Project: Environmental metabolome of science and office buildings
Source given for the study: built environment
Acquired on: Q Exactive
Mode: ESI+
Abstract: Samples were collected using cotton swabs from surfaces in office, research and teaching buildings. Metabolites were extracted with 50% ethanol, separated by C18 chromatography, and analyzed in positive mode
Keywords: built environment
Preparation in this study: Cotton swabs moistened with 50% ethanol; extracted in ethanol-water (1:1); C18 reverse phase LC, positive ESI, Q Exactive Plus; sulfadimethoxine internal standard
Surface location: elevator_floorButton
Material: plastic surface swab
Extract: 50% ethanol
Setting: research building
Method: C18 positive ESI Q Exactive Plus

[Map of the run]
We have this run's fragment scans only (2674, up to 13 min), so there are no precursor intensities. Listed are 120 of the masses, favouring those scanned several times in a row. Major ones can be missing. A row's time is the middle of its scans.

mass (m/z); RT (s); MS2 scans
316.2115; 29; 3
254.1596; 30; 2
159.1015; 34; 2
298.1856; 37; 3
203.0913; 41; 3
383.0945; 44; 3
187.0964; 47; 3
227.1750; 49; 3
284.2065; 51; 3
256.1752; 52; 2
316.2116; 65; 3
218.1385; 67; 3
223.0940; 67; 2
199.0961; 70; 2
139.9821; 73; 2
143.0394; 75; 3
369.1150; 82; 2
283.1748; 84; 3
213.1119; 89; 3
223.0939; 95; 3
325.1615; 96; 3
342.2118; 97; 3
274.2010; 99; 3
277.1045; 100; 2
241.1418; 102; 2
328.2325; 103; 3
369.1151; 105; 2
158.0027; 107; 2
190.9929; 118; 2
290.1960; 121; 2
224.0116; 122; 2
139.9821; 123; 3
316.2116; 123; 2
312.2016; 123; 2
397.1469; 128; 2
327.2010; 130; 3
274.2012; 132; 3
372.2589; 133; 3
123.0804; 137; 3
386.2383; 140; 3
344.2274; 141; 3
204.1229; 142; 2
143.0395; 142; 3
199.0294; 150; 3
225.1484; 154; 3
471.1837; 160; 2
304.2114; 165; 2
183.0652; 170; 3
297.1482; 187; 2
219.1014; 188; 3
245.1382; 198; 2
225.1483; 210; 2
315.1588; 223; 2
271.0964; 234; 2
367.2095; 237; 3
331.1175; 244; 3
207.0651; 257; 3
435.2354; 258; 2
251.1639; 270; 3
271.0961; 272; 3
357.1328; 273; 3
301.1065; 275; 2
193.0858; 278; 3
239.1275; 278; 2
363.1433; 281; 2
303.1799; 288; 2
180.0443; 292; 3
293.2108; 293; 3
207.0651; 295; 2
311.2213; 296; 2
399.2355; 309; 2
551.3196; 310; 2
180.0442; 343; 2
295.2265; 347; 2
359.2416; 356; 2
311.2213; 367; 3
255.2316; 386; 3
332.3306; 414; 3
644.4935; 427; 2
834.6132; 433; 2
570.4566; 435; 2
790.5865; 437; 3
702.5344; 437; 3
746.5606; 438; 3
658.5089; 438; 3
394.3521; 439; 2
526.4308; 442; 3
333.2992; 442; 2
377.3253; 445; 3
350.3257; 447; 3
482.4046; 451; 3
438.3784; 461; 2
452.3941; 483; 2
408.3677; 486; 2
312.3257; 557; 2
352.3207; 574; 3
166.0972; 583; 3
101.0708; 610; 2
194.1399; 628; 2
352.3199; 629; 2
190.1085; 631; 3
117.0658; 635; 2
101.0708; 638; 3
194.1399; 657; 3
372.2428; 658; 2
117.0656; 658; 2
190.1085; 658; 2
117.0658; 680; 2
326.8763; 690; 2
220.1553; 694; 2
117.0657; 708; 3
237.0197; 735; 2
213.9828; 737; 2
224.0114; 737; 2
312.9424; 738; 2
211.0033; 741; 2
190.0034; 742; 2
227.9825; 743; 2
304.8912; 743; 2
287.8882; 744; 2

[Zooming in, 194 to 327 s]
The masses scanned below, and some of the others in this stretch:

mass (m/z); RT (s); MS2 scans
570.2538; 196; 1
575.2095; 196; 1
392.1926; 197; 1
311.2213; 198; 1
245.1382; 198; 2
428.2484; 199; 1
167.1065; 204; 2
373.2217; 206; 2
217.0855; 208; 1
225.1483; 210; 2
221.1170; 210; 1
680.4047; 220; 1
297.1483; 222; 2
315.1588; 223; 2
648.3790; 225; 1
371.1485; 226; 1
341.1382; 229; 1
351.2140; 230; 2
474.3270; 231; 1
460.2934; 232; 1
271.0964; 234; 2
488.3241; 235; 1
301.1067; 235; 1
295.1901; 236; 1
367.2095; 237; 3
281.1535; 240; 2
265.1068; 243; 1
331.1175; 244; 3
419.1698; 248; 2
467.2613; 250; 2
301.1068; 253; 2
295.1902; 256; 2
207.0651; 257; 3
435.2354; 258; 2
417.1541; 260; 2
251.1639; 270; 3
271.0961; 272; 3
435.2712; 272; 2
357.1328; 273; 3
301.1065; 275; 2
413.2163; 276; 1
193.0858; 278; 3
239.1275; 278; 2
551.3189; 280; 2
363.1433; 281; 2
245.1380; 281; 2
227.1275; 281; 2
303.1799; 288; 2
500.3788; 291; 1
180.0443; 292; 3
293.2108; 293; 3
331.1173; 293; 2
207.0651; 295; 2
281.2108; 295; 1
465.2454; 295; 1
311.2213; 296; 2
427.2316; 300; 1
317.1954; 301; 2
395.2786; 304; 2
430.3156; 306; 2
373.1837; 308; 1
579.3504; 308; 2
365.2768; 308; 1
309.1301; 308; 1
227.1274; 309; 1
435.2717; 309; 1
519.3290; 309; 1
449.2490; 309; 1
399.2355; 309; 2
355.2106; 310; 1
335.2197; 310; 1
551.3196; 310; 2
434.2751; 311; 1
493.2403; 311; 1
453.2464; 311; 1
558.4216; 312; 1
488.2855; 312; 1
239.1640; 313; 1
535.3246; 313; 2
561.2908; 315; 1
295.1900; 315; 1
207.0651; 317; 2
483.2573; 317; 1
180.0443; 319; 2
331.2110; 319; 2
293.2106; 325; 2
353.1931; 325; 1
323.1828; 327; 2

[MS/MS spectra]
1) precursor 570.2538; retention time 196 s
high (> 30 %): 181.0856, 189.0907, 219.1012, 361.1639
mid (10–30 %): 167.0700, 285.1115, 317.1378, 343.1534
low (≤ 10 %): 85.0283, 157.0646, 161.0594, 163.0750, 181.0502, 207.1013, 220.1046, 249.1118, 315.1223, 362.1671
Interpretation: C27H40NO12+; most likely C27H36O12 as [M+NH4]+. No structure assigned. Estimated probability 0.94.
Peak assignments: 85.0283 C4H5O2+; 157.0646 C11H9O+; 161.0594 C10H9O2+; 163.0750 C10H11O2+; 167.0700 C9H11O3+; 181.0502 C9H9O4+; 181.0856 C10H13O3+; 189.0907 C12H13O2+; 207.1013 C12H15O3+; 219.1012 C13H15O3+; 249.1118 C14H17O4+; 285.1115 C17H17O4+; 315.1223 C18H19O5+; 317.1378 C18H21O5+; 343.1534 C20H23O5+; 361.1639 C20H25O6+

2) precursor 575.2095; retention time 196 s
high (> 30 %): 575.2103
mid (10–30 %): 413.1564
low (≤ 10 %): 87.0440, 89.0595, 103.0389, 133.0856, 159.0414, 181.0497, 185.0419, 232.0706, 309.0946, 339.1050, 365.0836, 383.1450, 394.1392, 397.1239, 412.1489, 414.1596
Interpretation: Comes out with scan 1, and the two masses fit one molecule, C27H36O12, as [M+NH4]+ there and [M+Na]+ here. That would make the ion C27H36NaO12+.
Peak assignments: 87.0440 C4H7O2+; 89.0595 C4H9O2+; 103.0389 C4H7O3+; 133.0856 C6H13O3+; 159.0414 C8H8NaO2+; 181.0497 C9H9O4+; 185.0419 C6H10NaO5+; 309.0946 C13H18NaO7+; 383.1450 C20H24NaO6+ loss of C7H12O6; 412.1489 C21H25NaO7+•; 413.1564 C21H26NaO7+ loss of C6H10O5; 575.2103 C27H36NaO12+ precursor

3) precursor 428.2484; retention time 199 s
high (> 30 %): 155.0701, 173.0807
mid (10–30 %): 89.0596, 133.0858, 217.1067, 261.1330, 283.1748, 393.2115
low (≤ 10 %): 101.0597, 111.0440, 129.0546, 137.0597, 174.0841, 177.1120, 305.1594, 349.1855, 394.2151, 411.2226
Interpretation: C18H38NO10+; most likely C18H34O10 as [M+NH4]+. No structure assigned. Estimated probability 0.95.
Peak assignments: 89.0596 C4H9O2+; 111.0440 C6H7O2+; 133.0858 C6H13O3+; 155.0701 C8H11O3+; 173.0807 C8H13O4+; 217.1067 C10H17O5+; 283.1748 C12H27O7+ loss of C6H11NO3; 393.2115 C18H33O9+ loss of H2O + NH3
Candidates for C18H34O10 [M+NH4]+, with the chance of each: O=C(O)CCCCC(=O)OCCOCCOCCOCCOCCOCCO 0.47; bis[2-[2-(2-hydroxyethoxy)ethoxy]ethyl] hexanedioate, O=C(CCCCC(=O)OCCOCCOCCO)OCCOCCOCCO 0.03; not listed 0.50

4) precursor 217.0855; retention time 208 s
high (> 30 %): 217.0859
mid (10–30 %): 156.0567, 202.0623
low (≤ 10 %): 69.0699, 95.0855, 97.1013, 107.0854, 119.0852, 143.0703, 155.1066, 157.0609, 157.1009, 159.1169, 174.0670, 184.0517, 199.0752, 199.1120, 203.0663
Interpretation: The ion is C13H13O3+. Estimated probability 1.00.
Peak assignments: 69.0699 C5H9+ loss of C8H4O3; 119.0852 C9H11+ loss of C4H2O3; 156.0567 C11H8O+•; 184.0517 C12H8O2+•; 199.0752 C13H11O2+ loss of H2O; 202.0623 C12H10O3+•; 217.0859 C13H13O3+ precursor

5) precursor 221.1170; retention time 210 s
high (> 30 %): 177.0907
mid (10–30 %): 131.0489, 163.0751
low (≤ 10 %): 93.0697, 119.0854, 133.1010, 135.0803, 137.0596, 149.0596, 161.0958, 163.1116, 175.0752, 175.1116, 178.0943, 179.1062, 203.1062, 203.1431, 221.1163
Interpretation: The ion is C13H17O3+. Estimated probability 1.00.
Peak assignments: 119.0854 C9H11+ loss of C4H6O3; 131.0489 C9H7O+ loss of C4H10O2; 161.0958 C11H13O+ loss of C2H4O2; 163.0751 C10H11O2+ loss of C3H6O; 177.0907 C11H13O2+ loss of C2H4O; 203.1062 C13H15O2+ loss of H2O; 221.1163 C13H17O3+ precursor

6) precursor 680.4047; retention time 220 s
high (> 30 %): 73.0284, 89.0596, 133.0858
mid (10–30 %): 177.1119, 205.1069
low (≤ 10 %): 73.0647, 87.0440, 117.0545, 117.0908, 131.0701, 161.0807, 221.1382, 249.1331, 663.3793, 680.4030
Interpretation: C29H62NO16+; most likely C29H58O16 as [M+NH4]+. No structure assigned. Estimated probability 0.91. Class: Carboxylic acids and derivatives.
Peak assignments: 73.0284 C3H5O2+; 87.0440 C4H7O2+; 89.0596 C4H9O2+; 133.0858 C6H13O3+; 177.1119 C8H17O4+; 205.1069 C9H17O5+; 680.4030 C29H62NO16+ precursor
Candidates for C29H58O16 [M+NH4]+, with the chance of each: O=COCCOCCOCCOCCOCCOCCOCCOCCOCCOCCOCCOCCOCCOCCO (in silico) 0.18; O=C(O)CCOCCOCCOCCOCCOCCOCCOCCOCCOCCOCCOCCOCCOCCO 0.07; COC(=O)COCCOCCOCCOCCOCCOCCOCCOCCOCCOCCOCCOCCOCCO 0.04; not listed 0.71

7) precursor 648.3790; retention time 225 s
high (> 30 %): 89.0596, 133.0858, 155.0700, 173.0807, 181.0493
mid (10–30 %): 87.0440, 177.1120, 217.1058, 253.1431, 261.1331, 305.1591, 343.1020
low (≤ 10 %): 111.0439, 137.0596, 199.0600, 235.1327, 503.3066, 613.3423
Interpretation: [M+NH4]+ of C28H54O15; a weak lead is O=C(O)CCCCC(=O)OCCOCCOCCOCCOCCOCCOCCOCCOCCOCCOCCO or something close to it. Estimated probability 0.52.
Peak assignments: 87.0440 C4H7O2+; 89.0596 C4H9O2+; 111.0439 C6H7O2+; 133.0858 C6H13O3+; 137.0596 C8H9O2+; 155.0700 C8H11O3+; 173.0807 C8H13O4+; 177.1120 C8H17O4+; 181.0493 C9H9O4+; 199.0600 C9H11O5+; 235.1327 C14H19O3+; 253.1431 C14H21O4+; 261.1331 C12H21O6+; 305.1591 C14H25O7+; 343.1020 C15H19O9+; 503.3066 C22H47O12+ loss of C6H11NO3; 613.3423 C28H53O14+ loss of H2O + NH3
Candidates for C28H54O15 [M+NH4]+, with the chance of each: O=C(O)CCCCC(=O)OCCOCCOCCOCCOCCOCCOCCOCCOCCOCCOCCO 0.43; not listed 0.57

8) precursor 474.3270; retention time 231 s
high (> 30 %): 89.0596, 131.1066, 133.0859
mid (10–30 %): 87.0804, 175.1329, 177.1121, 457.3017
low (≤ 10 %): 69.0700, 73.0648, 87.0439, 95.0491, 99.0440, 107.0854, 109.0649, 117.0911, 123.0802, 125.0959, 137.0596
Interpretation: C21H48NO10+; most likely C21H44O10 as [M+NH4]+. No structure assigned. Estimated probability 0.96.
Peak assignments: 69.0700 C5H9+; 73.0648 C4H9O+; 87.0439 C4H7O2+; 87.0804 C5H11O+; 89.0596 C4H9O2+; 95.0491 C6H7O+; 99.0440 C5H7O2+; 107.0854 C8H11+; 109.0649 C7H9O+; 117.0911 C6H13O2+; 123.0802 C8H11O+; 125.0959 C8H13O+; 131.1066 C7H15O2+; 133.0859 C6H13O3+; 137.0596 C8H9O2+; 175.1329 C9H19O3+; 177.1121 C8H17O4+; 457.3017 C21H45O10+ loss of NH3
Candidates for C21H44O10 [M+NH4]+, with the chance of each: CCCOCCOCCOCCOCCOCCOCCOCCOCCOCCO 0.44; CC(C)OCCOCCOCCOCCOCCOCCOCCOCCOCCO 0.14; CC(C)C(O)COCCOCCOCCOCCOCCOCCOCCOCCO 0.04; not listed 0.38

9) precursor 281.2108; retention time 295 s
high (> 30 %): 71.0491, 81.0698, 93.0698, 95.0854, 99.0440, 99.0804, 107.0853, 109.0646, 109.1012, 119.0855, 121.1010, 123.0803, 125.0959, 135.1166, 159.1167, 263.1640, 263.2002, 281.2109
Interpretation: The ion is C17H29O3+. Estimated probability 0.98.
Peak assignments: 71.0491 C4H7O+; 81.0698 C6H9+; 93.0698 C7H9+ loss of C10H20O3; 95.0854 C7H11+ loss of C10H18O3; 99.0440 C5H7O2+ loss of C12H22O; 99.0804 C6H11O+ loss of C11H18O2; 107.0853 C8H11+ loss of C9H18O3; 109.0646 C7H9O+ loss of C10H20O2; 109.1012 C8H13+ loss of C9H16O3; 119.0855 C9H11+ loss of C8H18O3; 121.1010 C9H13+ loss of C8H16O3; 123.0803 C8H11O+ loss of C9H18O2; 125.0959 C8H13O+ loss of C9H16O2; 135.1166 C10H15+ loss of C7H14O3; 263.2002 C17H27O2+ loss of H2O; 281.2109 C17H29O3+ precursor

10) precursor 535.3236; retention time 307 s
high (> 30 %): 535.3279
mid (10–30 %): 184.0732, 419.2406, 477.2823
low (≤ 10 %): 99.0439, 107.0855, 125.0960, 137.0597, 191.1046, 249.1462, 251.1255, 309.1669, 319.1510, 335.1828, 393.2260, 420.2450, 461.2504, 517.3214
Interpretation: Low-mass fragments fit 137.0597 C8H9O2+, 125.0960 C8H13O+, 107.0855 C8H11+, 99.0439 C5H7O2+. Candidate ion formulas, none certain: C28H48NaO8+ 0.23.

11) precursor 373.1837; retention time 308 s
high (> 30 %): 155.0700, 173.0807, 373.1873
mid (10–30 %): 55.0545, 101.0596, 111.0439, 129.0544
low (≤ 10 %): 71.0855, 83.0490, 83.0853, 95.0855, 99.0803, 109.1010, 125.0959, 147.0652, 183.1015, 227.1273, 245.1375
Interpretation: C18H29O8+; most likely C18H28O8 as [M+H]+. No structure assigned. Estimated probability 0.82.
Peak assignments: 55.0545 C4H7+; 71.0855 C5H11+; 83.0490 C5H7O+; 83.0853 C6H11+; 95.0855 C7H11+; 99.0803 C6H11O+; 101.0596 C5H9O2+; 109.1010 C8H13+; 111.0439 C6H7O2+; 125.0959 C8H13O+; 129.0544 C6H9O3+; 147.0652 C6H11O4+; 155.0700 C8H11O3+; 173.0807 C8H13O4+; 183.1015 C10H15O3+ loss of C8H14O5; 227.1273 C12H19O4+ loss of C6H10O4; 245.1375 C12H21O5+ loss of C6H8O3; 373.1873 C18H29O8+ precursor
Candidates for C18H28O8 [M+H]+, with the chance of each: O=C1CCCCC(=O)OCCOC(=O)CCCCC(=O)OCCCCO1 (in silico) 0.12; O=C1CCCCC(=O)OCCCCOC(=O)CCC(=O)OCCCCO1 (in silico) 0.03; not listed 0.85

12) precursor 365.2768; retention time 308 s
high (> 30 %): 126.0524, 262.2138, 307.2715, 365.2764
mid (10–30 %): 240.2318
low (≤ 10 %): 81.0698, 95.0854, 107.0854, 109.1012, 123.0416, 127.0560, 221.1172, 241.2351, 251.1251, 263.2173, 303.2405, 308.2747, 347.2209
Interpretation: [M+Na]+ of C19H38N2O3; probably Lauramidopropyl betaine, CCCCCCCCCCCC(=O)NCCC[N+](C)(C)CC(=O)[O-] or a near isomer. Estimated probability 0.85.
Peak assignments: 126.0524 C4H9NNaO2+; 240.2318 C15H30NO+ loss of C4H8NNaO2; 262.2138 C15H29NNaO+ loss of C4H9NO2; 307.2715 C17H36N2NaO+ loss of C2H2O2; 365.2764 C19H38N2NaO3+ precursor

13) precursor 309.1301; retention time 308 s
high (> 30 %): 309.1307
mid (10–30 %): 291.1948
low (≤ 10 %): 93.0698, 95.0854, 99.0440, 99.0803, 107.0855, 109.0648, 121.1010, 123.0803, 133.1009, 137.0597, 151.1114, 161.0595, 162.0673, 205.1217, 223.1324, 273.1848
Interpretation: Tentative composition C14H22NaO6+. Estimated probability 0.56.
Peak assignments: 93.0698 C7H9+; 95.0854 C7H11+; 99.0440 C5H7O2+; 99.0803 C6H11O+; 107.0855 C8H11+; 109.0648 C7H9O+; 121.1010 C9H13+ loss of C5H9NaO6; 123.0803 C8H11O+ loss of C6H11NaO5; 133.1009 C10H13+ loss of C4H9NaO6; 137.0597 C8H9O2+ loss of C6H13NaO4; 151.1114 C10H15O+ loss of C4H7NaO5; 161.0595 C10H9O2+; 162.0673 C10H10O2+•; 205.1217 C13H17O2+; 223.1324 C13H19O3+ loss of CH3NaO3; 309.1307 C14H22NaO6+ precursor

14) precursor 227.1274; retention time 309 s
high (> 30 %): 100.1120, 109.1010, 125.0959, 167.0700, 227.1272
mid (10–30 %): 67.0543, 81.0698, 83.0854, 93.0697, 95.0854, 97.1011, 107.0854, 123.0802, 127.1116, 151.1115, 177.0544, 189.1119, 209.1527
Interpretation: The ion is C12H19O4+. Estimated probability 0.99.
Peak assignments: 67.0543 C5H7+ loss of C7H12O4; 81.0698 C6H9+ loss of C6H10O4; 83.0854 C6H11+ loss of C6H8O4; 93.0697 C7H9+ loss of C5H10O4; 95.0854 C7H11+ loss of C5H8O4; 97.1011 C7H13+ loss of C5H6O4; 107.0854 C8H11+ loss of C4H8O4; 109.1010 C8H13+ loss of C4H6O4; 123.0802 C8H11O+ loss of C4H8O3; 125.0959 C8H13O+ loss of C4H6O3; 127.1116 C8H15O+ loss of C4H4O3; 151.1115 C10H15O+ loss of C2H4O3; 167.0700 C9H11O3+ loss of C3H8O; 189.1119 C9H17O4+ loss of C3H2; 227.1272 C12H19O4+ precursor

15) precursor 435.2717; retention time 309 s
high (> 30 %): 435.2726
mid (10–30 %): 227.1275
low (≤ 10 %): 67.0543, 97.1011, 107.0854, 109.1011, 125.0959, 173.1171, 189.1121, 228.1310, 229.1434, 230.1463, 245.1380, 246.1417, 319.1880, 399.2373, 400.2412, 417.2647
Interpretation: Low-mass fragments fit 173.1171 C9H17O3+, 125.0959 C8H13O+, 109.1011 C8H13+, 107.0854 C8H11+, 97.1011 C7H13+, 67.0543 C5H7+.

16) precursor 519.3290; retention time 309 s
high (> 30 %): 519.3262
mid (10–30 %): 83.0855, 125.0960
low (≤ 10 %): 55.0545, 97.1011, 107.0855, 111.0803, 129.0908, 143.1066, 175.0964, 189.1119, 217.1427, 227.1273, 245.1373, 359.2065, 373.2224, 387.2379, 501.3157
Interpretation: Candidate ion formulas, none certain: C28H48NaO7+ 0.77. If right, neutral C28H48O7, [M+Na]+. Assuming C28H48NaO7+: assigned ions: 387.2379 C20H35O7+, 373.2224 C19H33O7+, 359.2065 C18H31O7+, 245.1373 C12H21O5+, 227.1273 C12H19O4+, 217.1427 C11H21O4+, 189.1119 C9H17O4+, 175.0964 C8H15O4+, 143.1066 C8H15O2+, 129.0908 C7H13O2+, 125.0960 C8H13O+, 111.0803 C7H11O+, 107.0855 C8H11+, 97.1011 C7H13+, 83.0855 C6H11+, 55.0545 C4H7+.

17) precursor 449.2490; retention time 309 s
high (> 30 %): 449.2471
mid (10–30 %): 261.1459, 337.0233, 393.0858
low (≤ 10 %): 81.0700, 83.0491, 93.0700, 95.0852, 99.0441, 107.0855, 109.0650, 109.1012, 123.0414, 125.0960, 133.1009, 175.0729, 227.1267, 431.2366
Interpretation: Low-mass fragments fit 133.1009 C10H13+, 125.0960 C8H13O+, 109.1012 C8H13+, 109.0650 C7H9O+, 107.0855 C8H11+, 99.0441 C5H7O2+, 95.0852 C7H11+, 93.0700 C7H9+, 83.0491 C5H7O+, 81.0700 C6H9+.

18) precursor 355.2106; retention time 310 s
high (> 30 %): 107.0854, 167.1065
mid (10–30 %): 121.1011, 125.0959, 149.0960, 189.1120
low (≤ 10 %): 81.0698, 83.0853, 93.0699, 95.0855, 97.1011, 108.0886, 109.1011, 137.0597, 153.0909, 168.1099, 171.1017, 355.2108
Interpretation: C19H31O6+; most likely C19H30O6 as [M+H]+. No structure assigned. Estimated probability 0.89.
Peak assignments: 93.0699 C7H9+; 95.0855 C7H11+; 97.1011 C7H13+; 107.0854 C8H11+; 121.1011 C9H13+; 125.0959 C8H13O+; 149.0960 C10H13O+; 167.1065 C10H15O2+ loss of C9H16O4; 189.1120 C9H17O4+ loss of C10H14O2; 355.2108 C19H31O6+ precursor

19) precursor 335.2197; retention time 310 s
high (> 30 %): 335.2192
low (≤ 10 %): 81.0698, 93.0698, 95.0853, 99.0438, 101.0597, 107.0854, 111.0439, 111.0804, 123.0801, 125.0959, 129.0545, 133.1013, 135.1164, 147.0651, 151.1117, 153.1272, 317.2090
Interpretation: Tentative composition C18H32NaO4+. A better scan would help confirm this. Estimated probability 0.76.
Peak assignments: 81.0698 C6H9+; 93.0698 C7H9+; 95.0853 C7H11+; 99.0438 C5H7O2+; 101.0597 C5H9O2+; 107.0854 C8H11+; 111.0439 C6H7O2+; 111.0804 C7H11O+; 123.0801 C8H11O+; 125.0959 C8H13O+; 129.0545 C6H9O3+; 133.1013 C10H13+; 135.1164 C10H15+; 147.0651 C6H11O4+ loss of C12H21Na; 151.1117 C10H15O+ loss of C8H17NaO3; 153.1272 C10H17O+ loss of C8H15NaO3; 317.2090 C18H30NaO3+ loss of H2O; 335.2192 C18H32NaO4+ precursor

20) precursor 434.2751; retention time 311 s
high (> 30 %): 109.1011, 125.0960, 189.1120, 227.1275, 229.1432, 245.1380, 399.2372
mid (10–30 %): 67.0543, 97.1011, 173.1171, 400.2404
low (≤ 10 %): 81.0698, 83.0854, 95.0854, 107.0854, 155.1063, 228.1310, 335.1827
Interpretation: C21H40NO8+; most likely C21H36O8 as [M+NH4]+. No structure assigned. Estimated probability 0.98.
Peak assignments: 67.0543 C5H7+; 81.0698 C6H9+; 83.0854 C6H11+; 95.0854 C7H11+; 97.1011 C7H13+; 107.0854 C8H11+; 109.1011 C8H13+; 125.0960 C8H13O+; 155.1063 C9H15O2+; 173.1171 C9H17O3+; 189.1120 C9H17O4+; 227.1275 C12H19O4+; 229.1432 C12H21O4+; 245.1380 C12H21O5+ loss of C9H19NO3; 399.2372 C21H35O7+ loss of H2O + NH3

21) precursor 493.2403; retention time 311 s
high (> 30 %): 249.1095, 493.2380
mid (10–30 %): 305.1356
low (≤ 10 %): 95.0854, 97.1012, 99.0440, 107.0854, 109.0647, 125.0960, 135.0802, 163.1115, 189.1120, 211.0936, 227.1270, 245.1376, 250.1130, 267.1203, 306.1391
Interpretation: C24H38NaO9+; most likely C24H38O9 as [M+Na]+. No structure assigned. Estimated probability 0.86.
Peak assignments: 125.0960 C8H13O+; 163.1115 C11H15O+; 189.1120 C9H17O4+; 211.0936 C9H16NaO4+; 227.1270 C12H19O4+; 245.1376 C12H21O5+; 249.1095 C12H18NaO4+; 267.1203 C12H20NaO5+; 305.1356 C15H22NaO5+ loss of C9H16O4; 493.2380 C24H38NaO9+ precursor

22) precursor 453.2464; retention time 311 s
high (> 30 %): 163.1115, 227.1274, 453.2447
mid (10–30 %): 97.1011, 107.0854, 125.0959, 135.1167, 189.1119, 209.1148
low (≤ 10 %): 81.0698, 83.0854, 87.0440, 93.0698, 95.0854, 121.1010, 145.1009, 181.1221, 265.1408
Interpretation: Elutes with scan 21, and the two masses fit one molecule, C24H38O9, as [M+Na]+ there and [M+H-H2O]+ here. From this scan alone: The ion at 227.1274 would be the monomer if this is a proton-bound dimer. Low-mass fragments fit 163.1115 C11H15O+, 145.1009 C11H13+, 135.1167 C10H15+, 125.0959 C8H13O+, 121.1010 C9H13+, 107.0854 C8H11+, 97.1011 C7H13+, 95.0854 C7H11+, 93.0698 C7H9+, 87.0440 C4H7O2+, 83.0854 C6H11+, 81.0698 C6H9+.

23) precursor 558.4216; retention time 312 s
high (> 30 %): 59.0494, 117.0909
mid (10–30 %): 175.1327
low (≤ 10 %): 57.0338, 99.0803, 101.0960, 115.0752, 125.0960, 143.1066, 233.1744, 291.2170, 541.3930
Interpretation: Likely PPG (9), CC(O)COC(C)COC(C)COC(C)COC(C)COC(C)COC(C)COC(C)COC(C)CO (C27H56O10, [M+NH4]+). Estimated probability 0.90.
Peak assignments: 57.0338 C3H5O+; 59.0494 C3H7O+; 115.0752 C6H11O2+; 117.0909 C6H13O2+; 175.1327 C9H19O3+; 233.1744 C12H25O4+
Candidates for C27H56O10 [M+NH4]+, with the chance of each: PPG (9), CC(O)COC(C)COC(C)COC(C)COC(C)COC(C)COC(C)COC(C)COC(C)CO 0.90; not listed 0.10

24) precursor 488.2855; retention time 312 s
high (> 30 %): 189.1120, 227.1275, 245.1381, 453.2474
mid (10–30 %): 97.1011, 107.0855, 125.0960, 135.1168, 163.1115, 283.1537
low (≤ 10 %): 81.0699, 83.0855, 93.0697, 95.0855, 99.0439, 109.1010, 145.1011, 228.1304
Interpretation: Comes out with scan 21, and together they fit one molecule, C24H38O9, as [M+Na]+ there and [M+NH4]+ here. The ion is then C24H42NO9+.
Peak assignments: 81.0699 C6H9+; 83.0855 C6H11+; 93.0697 C7H9+; 95.0855 C7H11+; 97.1011 C7H13+; 99.0439 C5H7O2+; 107.0855 C8H11+; 109.1010 C8H13+; 125.0960 C8H13O+; 135.1168 C10H15+; 145.1011 C11H13+; 163.1115 C11H15O+; 189.1120 C9H17O4+; 227.1275 C12H19O4+; 245.1381 C12H21O5+; 283.1537 C15H23O5+; 453.2474 C24H37O8+ loss of H2O + NH3

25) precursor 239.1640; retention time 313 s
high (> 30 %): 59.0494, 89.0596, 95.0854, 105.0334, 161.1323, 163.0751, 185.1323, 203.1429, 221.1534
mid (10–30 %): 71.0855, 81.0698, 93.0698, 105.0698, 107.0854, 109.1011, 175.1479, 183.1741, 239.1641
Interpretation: C14H23O3+; most likely C14H22O3 as [M+H]+. No structure assigned. Estimated probability 0.87.
Peak assignments: 59.0494 C3H7O+ loss of C11H16O2; 71.0855 C5H11+ loss of C9H12O3; 81.0698 C6H9+ loss of C8H14O3; 93.0698 C7H9+ loss of C7H14O3; 95.0854 C7H11+ loss of C7H12O3; 105.0334 C7H5O+; 105.0698 C8H9+ loss of C6H14O3; 107.0854 C8H11+ loss of C6H12O3; 109.1011 C8H13+ loss of C6H10O3; 161.1323 C12H17+ loss of C2H6O3; 175.1479 C13H19+ loss of CH2O2 + H2O; 183.1741 C12H23O+ loss of C2O2; 185.1323 C14H17+ loss of 3 H2O; 203.1429 C14H19O+ loss of 2 H2O; 221.1534 C14H21O2+ loss of H2O; 239.1641 C14H23O3+ precursor

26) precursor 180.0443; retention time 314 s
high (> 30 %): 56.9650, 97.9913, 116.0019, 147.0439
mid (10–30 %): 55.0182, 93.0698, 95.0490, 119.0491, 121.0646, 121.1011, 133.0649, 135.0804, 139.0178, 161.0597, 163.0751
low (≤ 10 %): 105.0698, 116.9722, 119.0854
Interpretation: Low-mass fragments fit 105.0698 C8H9+, 55.0182 C3H3O+.

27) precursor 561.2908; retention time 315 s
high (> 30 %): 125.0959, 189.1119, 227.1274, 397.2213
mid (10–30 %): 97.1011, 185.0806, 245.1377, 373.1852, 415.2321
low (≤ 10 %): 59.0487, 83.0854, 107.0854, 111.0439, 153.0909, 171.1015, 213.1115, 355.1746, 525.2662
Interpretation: Tentative composition C27H45O12+.
Peak assignments: 59.0487 C3H7O+; 83.0854 C6H11+; 97.1011 C7H13+; 107.0854 C8H11+; 111.0439 C6H7O2+; 125.0959 C8H13O+; 153.0909 C9H13O2+; 171.1015 C9H15O3+; 185.0806 C9H13O4+; 189.1119 C9H17O4+; 213.1115 C11H17O4+; 227.1274 C12H19O4+; 245.1377 C12H21O5+; 355.1746 C18H27O7+; 373.1852 C18H29O8+ loss of C9H16O4; 397.2213 C21H33O7+ loss of C6H12O5; 415.2321 C21H35O8+ loss of C6H10O4

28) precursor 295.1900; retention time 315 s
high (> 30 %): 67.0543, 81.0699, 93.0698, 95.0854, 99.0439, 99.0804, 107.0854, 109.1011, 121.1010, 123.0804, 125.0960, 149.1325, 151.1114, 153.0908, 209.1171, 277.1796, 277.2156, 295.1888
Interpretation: C17H27O4+; most likely C17H26O4 as [M+H]+. No structure assigned. Estimated probability 0.85.
Peak assignments: 67.0543 C5H7+; 81.0699 C6H9+; 93.0698 C7H9+; 95.0854 C7H11+; 99.0439 C5H7O2+ loss of C12H20O2; 99.0804 C6H11O+ loss of C11H16O3; 107.0854 C8H11+ loss of C9H16O4; 109.1011 C8H13+ loss of C9H14O4; 121.1010 C9H13+ loss of C8H14O4; 123.0804 C8H11O+ loss of C9H16O3; 125.0960 C8H13O+ loss of C9H14O3; 149.1325 C11H17+ loss of C6H10O4; 151.1114 C10H15O+ loss of C7H12O3; 153.0908 C9H13O2+ loss of C8H14O2; 209.1171 C12H17O3+ loss of C5H10O; 277.1796 C17H25O3+ loss of H2O; 295.1888 C17H27O4+ precursor

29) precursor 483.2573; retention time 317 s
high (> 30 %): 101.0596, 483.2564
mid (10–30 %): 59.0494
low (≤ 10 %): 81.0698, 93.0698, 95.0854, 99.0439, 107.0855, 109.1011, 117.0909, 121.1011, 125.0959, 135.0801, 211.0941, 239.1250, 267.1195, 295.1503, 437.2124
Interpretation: C23H40NaO9+; most likely C23H40O9 as [M+Na]+. No structure assigned. Estimated probability 0.80.
Peak assignments: 59.0494 C3H7O+; 81.0698 C6H9+; 93.0698 C7H9+; 95.0854 C7H11+; 99.0439 C5H7O2+; 101.0596 C5H9O2+; 107.0855 C8H11+; 121.1011 C9H13+; 125.0959 C8H13O+; 135.0801 C9H11O+; 211.0941 C9H16NaO4+; 239.1250 C11H20NaO4+; 267.1195 C12H20NaO5+; 295.1503 C14H24NaO5+ loss of C9H16O4; 483.2564 C23H40NaO9+ precursor

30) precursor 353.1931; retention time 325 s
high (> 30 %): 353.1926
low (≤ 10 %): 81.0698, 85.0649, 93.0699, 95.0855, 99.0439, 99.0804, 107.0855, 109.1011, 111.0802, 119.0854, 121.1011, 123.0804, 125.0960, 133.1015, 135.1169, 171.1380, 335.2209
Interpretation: The ion is C17H30NaO6+. This ion alone may not settle the call. Estimated probability 0.92.
Peak assignments: 81.0698 C6H9+; 85.0649 C5H9O+; 93.0699 C7H9+; 95.0855 C7H11+; 99.0439 C5H7O2+; 99.0804 C6H11O+; 107.0855 C8H11+; 109.1011 C8H13+; 111.0802 C7H11O+; 119.0854 C9H11+; 121.1011 C9H13+; 123.0804 C8H11O+; 125.0960 C8H13O+; 133.1015 C10H13+; 135.1169 C10H15+; 171.1380 C10H19O2+ loss of C7H11NaO4; 353.1926 C17H30NaO6+ precursor

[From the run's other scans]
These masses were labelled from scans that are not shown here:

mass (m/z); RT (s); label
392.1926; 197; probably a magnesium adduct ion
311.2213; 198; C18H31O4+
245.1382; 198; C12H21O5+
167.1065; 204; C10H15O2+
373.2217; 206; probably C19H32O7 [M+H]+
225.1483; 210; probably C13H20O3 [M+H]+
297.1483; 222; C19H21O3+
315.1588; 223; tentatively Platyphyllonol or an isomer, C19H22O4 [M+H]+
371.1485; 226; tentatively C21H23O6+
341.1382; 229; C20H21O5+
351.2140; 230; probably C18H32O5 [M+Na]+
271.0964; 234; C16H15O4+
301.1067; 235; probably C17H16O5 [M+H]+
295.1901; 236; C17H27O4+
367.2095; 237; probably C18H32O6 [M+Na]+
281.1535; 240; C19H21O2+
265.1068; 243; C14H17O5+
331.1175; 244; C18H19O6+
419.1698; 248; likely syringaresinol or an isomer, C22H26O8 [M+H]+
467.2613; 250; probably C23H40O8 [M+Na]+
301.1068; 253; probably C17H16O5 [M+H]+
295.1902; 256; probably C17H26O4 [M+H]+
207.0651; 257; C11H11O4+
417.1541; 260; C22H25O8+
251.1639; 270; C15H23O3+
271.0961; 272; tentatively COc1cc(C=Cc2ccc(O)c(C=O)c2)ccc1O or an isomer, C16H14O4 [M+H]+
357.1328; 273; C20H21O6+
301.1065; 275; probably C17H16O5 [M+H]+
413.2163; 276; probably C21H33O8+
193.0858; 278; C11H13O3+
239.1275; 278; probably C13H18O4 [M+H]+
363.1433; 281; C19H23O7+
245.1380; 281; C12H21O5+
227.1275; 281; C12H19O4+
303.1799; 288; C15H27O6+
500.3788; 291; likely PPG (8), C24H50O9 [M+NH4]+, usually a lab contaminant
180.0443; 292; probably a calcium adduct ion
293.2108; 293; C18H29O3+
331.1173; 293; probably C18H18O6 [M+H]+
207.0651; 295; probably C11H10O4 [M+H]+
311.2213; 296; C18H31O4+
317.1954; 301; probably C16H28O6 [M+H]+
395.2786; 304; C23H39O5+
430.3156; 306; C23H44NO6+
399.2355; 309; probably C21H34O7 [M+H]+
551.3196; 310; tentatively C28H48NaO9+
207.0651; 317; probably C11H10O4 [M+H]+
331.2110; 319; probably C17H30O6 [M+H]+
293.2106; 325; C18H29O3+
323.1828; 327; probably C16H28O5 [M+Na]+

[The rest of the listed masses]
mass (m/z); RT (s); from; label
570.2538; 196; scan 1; probably C27H36O12 [M+NH4]+
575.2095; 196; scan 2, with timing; probably [M+Na]+ of the molecule that gives 570.2538 (C27H36O12)
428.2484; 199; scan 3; probably C18H34O10 [M+NH4]+
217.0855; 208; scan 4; C13H13O3+
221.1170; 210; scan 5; C13H17O3+
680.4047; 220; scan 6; probably C29H58O16 [M+NH4]+, in a PEG-type series, so probably a contaminant
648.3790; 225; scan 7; tentatively O=C(O)CCCCC(=O)OCCOCCOCCOCCOCCOCCOCCOCCOCCOCCOCCO or an isomer, C28H54O15 [M+NH4]+, usually a lab contaminant
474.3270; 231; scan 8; probably C21H44O10 [M+NH4]+
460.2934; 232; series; probably a PEG-type polymer or detergent, in a series 44.026 Da apart in neutral mass
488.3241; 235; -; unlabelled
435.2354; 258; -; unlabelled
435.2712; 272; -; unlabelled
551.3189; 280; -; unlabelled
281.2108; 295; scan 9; C17H29O3+
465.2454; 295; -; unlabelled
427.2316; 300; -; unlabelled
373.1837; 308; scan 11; probably C18H28O8 [M+H]+
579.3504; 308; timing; probably [M+K]+ of the molecule that gives 558.4216 (likely PPG (9)), usually a lab contaminant
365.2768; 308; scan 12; likely Lauramidopropyl betaine or an isomer, C19H38N2O3 [M+Na]+, usually a lab contaminant
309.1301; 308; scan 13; tentatively C14H22NaO6+
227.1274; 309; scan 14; C12H19O4+
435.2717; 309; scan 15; unlabelled
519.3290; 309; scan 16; unlabelled
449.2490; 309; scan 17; unlabelled
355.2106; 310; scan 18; probably C19H30O6 [M+H]+
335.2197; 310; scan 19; tentatively C18H32NaO4+
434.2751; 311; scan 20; probably C21H36O8 [M+NH4]+
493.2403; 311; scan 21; probably C24H38O9 [M+Na]+
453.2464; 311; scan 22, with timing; probably [M+H-H2O]+ of the molecule that gives 493.2403 (C24H38O9)
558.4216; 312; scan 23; likely PPG (9), C27H56O10 [M+NH4]+, usually a lab contaminant
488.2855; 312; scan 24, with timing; probably [M+NH4]+ of the molecule that gives 493.2403 (C24H38O9)
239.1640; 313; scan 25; probably C14H22O3 [M+H]+
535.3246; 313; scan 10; unlabelled
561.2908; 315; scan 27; tentatively C27H45O12+
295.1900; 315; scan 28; probably C17H26O4 [M+H]+
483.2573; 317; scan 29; probably C23H40O9 [M+Na]+
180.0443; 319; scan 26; unlabelled
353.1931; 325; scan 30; probably C17H30NaO6+

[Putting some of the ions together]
- At 196 s, 2 masses probably come from one molecule, C27H36O12: 570.2538 [M+NH4]+ and 575.2095 [M+Na]+.
- At 311 s, 3 masses probably come from one molecule, C24H38O9: 493.2403 [M+Na]+, 488.2855 [M+NH4]+ and 453.2464 [M+H-H2O]+.
- At 312 s, 2 masses probably come from one molecule, likely PPG (9) (C27H56O10), usually a lab contaminant: 558.4216 [M+NH4]+ and 579.3504 [M+K]+.